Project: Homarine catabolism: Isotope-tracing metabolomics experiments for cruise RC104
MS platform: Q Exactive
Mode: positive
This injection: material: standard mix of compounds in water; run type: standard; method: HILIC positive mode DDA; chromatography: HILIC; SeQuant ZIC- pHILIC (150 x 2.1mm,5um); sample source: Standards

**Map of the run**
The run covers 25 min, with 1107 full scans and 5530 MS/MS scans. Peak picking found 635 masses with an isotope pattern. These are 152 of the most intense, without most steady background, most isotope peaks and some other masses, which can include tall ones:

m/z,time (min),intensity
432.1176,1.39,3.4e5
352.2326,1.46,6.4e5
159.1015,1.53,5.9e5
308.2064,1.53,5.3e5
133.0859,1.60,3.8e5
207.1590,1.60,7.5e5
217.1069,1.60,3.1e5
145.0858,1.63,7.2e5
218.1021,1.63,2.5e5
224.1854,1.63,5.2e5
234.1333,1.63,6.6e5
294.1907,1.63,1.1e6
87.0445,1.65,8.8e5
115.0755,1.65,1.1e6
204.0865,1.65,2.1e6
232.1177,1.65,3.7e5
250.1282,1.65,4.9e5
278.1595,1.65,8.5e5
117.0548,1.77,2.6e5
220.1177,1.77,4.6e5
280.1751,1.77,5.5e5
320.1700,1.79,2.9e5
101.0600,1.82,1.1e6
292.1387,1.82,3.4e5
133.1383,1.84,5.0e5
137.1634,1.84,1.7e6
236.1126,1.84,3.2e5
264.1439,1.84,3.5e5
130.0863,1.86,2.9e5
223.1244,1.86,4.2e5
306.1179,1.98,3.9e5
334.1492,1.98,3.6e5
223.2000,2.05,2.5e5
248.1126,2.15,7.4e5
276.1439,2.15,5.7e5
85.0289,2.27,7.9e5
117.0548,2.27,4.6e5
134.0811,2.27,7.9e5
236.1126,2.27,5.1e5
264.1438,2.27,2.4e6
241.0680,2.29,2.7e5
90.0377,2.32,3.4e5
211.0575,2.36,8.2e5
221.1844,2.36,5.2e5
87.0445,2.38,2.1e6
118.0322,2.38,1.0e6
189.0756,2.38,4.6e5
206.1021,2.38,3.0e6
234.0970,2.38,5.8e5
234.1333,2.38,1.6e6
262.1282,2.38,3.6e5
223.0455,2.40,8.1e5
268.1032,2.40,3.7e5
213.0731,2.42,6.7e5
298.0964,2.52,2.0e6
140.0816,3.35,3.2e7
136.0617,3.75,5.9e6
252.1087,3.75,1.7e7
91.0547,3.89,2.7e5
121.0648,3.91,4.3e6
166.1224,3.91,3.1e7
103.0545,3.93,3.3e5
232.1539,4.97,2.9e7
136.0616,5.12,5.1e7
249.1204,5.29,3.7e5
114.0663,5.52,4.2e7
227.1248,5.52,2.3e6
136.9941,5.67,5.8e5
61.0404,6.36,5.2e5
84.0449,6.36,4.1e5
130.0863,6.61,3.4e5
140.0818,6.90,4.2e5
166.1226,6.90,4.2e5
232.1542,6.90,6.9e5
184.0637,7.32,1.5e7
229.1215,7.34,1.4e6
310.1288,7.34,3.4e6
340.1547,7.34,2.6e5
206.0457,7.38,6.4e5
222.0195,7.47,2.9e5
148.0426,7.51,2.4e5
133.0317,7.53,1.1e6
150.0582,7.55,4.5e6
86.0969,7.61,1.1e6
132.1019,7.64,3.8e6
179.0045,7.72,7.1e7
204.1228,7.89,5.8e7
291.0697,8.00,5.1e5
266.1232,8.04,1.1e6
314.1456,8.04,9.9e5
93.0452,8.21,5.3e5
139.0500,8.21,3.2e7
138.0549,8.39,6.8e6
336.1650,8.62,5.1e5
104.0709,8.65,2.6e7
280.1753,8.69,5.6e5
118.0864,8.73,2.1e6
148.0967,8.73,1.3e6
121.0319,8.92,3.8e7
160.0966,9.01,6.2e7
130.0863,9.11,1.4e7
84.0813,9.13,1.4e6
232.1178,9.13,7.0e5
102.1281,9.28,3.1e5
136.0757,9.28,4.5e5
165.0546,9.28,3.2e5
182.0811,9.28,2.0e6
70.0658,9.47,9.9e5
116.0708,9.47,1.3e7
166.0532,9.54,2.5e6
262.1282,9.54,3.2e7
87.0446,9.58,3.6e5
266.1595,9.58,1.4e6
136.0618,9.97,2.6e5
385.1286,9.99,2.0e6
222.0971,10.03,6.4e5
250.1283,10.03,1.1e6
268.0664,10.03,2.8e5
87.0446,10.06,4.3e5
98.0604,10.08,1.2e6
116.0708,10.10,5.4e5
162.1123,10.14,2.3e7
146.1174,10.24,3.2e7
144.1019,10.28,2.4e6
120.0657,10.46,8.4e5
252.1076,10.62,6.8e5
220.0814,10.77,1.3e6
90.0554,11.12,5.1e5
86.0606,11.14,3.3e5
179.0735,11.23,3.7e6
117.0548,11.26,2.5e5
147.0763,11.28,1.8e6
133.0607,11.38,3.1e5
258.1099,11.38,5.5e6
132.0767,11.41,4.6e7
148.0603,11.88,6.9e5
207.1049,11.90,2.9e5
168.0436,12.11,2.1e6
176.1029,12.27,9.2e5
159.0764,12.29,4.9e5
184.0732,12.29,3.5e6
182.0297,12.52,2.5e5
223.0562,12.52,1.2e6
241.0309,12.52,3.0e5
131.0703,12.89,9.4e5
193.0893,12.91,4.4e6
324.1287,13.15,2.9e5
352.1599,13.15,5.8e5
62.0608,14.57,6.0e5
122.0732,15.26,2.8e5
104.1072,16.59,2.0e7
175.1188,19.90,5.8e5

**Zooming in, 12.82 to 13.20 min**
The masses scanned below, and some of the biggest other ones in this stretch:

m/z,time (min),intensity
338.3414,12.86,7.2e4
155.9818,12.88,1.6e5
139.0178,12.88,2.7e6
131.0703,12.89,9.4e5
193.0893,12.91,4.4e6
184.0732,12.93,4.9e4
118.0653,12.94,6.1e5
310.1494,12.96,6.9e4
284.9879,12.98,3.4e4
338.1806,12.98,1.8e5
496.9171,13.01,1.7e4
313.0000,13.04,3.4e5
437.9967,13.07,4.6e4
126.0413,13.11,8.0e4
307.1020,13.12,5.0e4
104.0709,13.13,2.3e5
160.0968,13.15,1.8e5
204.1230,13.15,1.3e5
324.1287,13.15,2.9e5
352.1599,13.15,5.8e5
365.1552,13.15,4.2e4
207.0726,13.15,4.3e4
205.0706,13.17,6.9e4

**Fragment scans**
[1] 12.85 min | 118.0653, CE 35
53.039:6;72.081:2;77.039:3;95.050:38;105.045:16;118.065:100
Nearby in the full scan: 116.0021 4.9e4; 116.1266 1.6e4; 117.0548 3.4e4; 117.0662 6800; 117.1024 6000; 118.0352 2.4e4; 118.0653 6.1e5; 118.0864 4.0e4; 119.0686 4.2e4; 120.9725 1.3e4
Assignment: Ion formula probably C8H8N+.

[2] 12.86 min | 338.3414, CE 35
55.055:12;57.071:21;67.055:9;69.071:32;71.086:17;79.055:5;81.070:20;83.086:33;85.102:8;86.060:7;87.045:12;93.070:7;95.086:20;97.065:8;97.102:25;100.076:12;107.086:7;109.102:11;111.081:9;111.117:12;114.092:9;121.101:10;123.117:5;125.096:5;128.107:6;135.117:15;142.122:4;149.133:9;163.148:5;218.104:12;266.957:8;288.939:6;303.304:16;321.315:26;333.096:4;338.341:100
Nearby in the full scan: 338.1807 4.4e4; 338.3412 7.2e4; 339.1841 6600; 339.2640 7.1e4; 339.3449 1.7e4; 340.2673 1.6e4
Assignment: Likely the lipid FA 22:1 amide (C22H43NO, [M+H]+).
Fragment ions:
  338.341 precursor
  163.148 C12H19+
  149.133 C11H17+
  142.122 C8H16NO+
  135.117 C10H15+
  128.107 C7H14NO+
  125.096 C8H13O+
  123.117 C9H15+
  121.101 C9H13+
  114.092 C6H12NO+
  111.117 C8H15+
  111.081 C7H11O+
  109.102 C8H13+
  107.086 C8H11+
  100.076 C5H10NO+
  97.102 C7H13+
  97.065 C6H9O+
  95.086 C7H11+
  93.070 C7H9+
  86.060 C4H8NO+
  85.102 C6H13+
  83.086 C6H11+
  81.070 C6H9+
  79.055 C6H7+
  71.086 C5H11+
  69.071 C5H9+
  67.055 C5H7+
  57.071 C4H9+
  55.055 C4H7+

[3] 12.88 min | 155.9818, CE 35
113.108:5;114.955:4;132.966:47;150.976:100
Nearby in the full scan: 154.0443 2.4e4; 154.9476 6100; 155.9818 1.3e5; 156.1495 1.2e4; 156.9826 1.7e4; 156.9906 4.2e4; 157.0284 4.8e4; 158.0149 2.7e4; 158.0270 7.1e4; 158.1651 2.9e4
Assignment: Reads as inorganic or metal-containing ion.

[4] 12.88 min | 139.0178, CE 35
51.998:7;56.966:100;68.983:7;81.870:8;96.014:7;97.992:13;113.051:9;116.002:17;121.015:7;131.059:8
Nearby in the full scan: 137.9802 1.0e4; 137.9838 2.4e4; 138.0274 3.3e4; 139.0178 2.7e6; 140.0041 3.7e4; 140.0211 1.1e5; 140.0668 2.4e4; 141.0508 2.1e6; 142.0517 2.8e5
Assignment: Probably not a sample metabolite as such: calcium adduct ion, CaC4H7N2O+. A better scan would help confirm this.

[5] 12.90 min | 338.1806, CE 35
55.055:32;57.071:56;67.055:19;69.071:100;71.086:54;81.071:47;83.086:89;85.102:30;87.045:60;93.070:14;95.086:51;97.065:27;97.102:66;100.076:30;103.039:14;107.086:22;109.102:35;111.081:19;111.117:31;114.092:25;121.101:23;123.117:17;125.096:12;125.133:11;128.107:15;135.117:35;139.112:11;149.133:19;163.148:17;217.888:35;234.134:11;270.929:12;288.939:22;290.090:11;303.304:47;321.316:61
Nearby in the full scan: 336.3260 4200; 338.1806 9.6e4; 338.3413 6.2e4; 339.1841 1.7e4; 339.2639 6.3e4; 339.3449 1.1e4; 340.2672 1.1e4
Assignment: Ion formula probably C14H28NO8+. The call may need more than this one scan.
Fragment ions:
  234.134 C10H20NO5+
  163.148 C12H19+
  149.133 C11H17+
  139.112 C9H15O+
  135.117 C10H15+
  125.133 C9H17+
  125.096 C8H13O+
  123.117 C9H15+
  121.101 C9H13+
  111.117 C8H15+
  111.081 C7H11O+
  109.102 C8H13+
  107.086 C8H11+
  103.039 C4H7O3+
  97.102 C7H13+
  97.065 C6H9O+
  95.086 C7H11+
  93.070 C7H9+
  87.045 C4H7O2+
  85.102 C6H13+
  83.086 C6H11+
  81.071 C6H9+
  71.086 C5H11+
  69.071 C5H9+
  67.055 C5H7+
  57.071 C4H9+
  55.055 C4H7+

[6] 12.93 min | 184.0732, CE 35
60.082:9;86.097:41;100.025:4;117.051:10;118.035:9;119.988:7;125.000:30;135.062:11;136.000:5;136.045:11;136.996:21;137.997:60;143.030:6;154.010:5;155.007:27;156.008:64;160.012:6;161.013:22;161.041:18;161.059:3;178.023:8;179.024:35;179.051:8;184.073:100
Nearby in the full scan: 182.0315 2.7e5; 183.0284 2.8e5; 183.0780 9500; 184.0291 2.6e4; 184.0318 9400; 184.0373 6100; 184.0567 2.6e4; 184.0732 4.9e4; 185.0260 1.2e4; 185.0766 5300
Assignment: Ion formula C5H15NO4P+; adduct and structure open. A better scan would help confirm this. Much of the strong signal is not assigned to this ion. The spectrum may be mixed.

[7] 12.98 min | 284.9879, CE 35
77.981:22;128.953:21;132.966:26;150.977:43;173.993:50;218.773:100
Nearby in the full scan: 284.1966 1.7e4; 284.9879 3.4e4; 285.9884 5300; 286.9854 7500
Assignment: Reads as inorganic or metal-containing ion.

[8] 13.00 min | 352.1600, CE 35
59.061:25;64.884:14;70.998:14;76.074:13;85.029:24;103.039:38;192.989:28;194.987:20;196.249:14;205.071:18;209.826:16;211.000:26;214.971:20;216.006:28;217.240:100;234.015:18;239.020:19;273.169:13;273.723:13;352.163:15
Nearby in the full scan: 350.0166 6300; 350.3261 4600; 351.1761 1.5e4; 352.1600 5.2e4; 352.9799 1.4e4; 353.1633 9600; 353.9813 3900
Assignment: By mass alone: 103.039 C4H7O3+, 85.029 C4H5O2+, 59.061 C2H7N2+. Formula: undetermined. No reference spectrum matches.

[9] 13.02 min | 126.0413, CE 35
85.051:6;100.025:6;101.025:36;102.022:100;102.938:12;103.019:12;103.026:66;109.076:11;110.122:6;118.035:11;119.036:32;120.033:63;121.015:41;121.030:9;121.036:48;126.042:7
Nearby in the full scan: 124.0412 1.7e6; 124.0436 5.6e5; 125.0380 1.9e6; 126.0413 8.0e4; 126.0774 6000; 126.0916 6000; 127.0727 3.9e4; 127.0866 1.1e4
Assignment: Formula: undetermined. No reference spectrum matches.

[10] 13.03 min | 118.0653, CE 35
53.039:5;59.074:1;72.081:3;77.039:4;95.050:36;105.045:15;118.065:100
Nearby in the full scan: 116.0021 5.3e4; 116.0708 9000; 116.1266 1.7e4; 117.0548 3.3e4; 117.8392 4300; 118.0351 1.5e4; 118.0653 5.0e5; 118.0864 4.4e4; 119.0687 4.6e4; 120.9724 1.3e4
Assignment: Ion formula probably C8H8N+.

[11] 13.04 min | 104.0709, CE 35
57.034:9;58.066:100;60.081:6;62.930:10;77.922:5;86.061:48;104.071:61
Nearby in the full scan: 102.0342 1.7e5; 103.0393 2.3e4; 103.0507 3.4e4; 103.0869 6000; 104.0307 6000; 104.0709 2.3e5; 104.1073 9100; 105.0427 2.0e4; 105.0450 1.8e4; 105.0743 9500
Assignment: Tentatively 3-aminoisobutanoic acid, CC(CN)C(=O)O or a related isomer (C4H9NO2, [M+H]+).
Ranked candidates for C4H9NO2 [M+H]+:
  3-aminoisobutanoic acid, CC(CN)C(=O)O: 0.35
  something else: 0.65
Fragment ions:
  104.071 precursor
  86.061 C4H8NO+ loss of H2O
  60.081 C3H10N+ loss of CO2
  58.066 C3H8N+ loss of CH2O2
  57.034 C3H5O+ loss of CH5NO

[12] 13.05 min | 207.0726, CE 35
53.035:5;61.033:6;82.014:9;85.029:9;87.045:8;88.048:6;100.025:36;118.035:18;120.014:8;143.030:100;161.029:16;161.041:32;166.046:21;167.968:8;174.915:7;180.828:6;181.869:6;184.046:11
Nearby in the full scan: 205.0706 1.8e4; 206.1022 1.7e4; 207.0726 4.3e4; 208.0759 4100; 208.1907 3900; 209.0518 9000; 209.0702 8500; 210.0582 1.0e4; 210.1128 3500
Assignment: Formula: undetermined. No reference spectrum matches.

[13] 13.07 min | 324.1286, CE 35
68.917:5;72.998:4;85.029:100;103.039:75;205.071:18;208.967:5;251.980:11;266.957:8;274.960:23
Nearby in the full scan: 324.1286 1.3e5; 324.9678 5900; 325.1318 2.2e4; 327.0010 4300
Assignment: Ion formula probably C12H22NO9+.
Fragment ions:
  205.071 C8H13O6+
  103.039 C4H7O3+
  85.029 C4H5O2+

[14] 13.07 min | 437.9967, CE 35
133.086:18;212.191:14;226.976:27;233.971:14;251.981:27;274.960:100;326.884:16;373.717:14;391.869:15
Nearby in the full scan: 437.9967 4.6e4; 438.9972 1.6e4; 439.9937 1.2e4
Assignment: Reads as inorganic or metal-containing ion.

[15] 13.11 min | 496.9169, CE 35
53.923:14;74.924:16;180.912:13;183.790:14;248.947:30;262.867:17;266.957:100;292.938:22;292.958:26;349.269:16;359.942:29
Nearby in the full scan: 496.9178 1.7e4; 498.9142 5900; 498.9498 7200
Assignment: Reads as inorganic or metal-containing ion.

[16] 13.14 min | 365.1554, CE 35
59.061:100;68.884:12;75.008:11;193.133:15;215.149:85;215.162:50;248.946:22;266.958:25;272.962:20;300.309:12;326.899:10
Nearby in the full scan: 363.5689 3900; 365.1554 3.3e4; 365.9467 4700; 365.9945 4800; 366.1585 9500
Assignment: Ion formula probably C14H25N2O9+. Another ion of the same compound would help confirm this.

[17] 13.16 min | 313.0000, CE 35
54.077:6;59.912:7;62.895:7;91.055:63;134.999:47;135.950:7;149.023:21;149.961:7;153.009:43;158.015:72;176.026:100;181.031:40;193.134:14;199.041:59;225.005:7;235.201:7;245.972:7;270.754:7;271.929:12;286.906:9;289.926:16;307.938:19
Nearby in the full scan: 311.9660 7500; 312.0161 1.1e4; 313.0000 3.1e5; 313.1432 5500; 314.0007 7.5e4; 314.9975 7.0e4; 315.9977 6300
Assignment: By mass alone: 149.023 C8H5O3+, 91.055 C7H7+. Often a marker: 149.023 (phthalate), 91.055 (benzyl or tropylium); isomers are possible. Formula: undetermined. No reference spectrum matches.

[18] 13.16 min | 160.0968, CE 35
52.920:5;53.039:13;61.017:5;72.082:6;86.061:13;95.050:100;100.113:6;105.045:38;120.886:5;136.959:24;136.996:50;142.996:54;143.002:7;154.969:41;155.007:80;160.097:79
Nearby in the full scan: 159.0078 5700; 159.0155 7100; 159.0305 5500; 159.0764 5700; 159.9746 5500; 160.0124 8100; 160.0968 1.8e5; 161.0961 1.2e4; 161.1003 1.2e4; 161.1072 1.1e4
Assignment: Ion formula probably C7H14NO3+. The call may need more than this one scan. Much of the strong signal is not assigned to this ion.

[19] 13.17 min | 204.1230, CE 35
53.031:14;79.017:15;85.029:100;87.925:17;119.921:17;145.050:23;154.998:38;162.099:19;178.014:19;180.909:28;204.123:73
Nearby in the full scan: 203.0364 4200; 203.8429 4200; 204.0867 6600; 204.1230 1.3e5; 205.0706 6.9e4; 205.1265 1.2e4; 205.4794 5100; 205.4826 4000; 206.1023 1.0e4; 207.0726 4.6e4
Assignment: [M]+ of C9H18NO4; best candidate, uncertain: Acetylcarnitine, CC(=O)OC(CC(=O)O)C[N+](C)(C)C.

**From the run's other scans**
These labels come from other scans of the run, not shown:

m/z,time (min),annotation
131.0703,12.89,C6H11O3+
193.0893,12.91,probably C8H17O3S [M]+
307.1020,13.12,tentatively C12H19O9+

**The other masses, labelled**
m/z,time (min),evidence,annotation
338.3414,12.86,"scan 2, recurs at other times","likely FA 22:1 amide, C22H43NO [M+H]+, usually a lab contaminant (perhaps background, or a peak's tail)"
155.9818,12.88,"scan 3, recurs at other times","probably an inorganic or metal-containing ion (perhaps background, or a peak's tail)"
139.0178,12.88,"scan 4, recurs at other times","probably a calcium adduct ion (perhaps background, or a peak's tail)"
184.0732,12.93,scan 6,probably C5H15NO4P+ (the spectrum may be mixed)
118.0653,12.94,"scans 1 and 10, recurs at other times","tentatively C8H8N+ (perhaps background, or a peak's tail)"
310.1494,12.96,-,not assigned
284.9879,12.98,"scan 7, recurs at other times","probably an inorganic or metal-containing ion (perhaps background, or a peak's tail)"
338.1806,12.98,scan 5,tentatively C14H28NO8+
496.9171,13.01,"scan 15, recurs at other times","probably an inorganic or metal-containing ion (perhaps background, or a peak's tail)"
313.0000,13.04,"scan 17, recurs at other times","not assigned (perhaps background, or a peak's tail)"
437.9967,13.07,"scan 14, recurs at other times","probably an inorganic or metal-containing ion (perhaps background, or a peak's tail)"
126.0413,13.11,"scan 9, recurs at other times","not assigned (perhaps background, or a peak's tail)"
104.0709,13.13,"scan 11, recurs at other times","tentatively 3-aminoisobutanoic acid or an isomer, C4H9NO2 [M+H]+ (perhaps background, or a peak's tail)"
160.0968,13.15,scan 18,tentatively C7H14NO3+ (the spectrum may be mixed)
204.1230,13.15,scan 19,"tentatively Acetylcarnitine, C9H18NO4 [M]+"
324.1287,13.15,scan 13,tentatively C12H22NO9+
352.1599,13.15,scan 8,not assigned
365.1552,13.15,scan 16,tentatively C14H25N2O9+
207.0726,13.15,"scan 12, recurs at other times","not assigned (perhaps background, or a peak's tail)"
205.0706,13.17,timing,probably an in-source fragment of the molecule that gives 324.1287 (tentatively C12H22NO9+)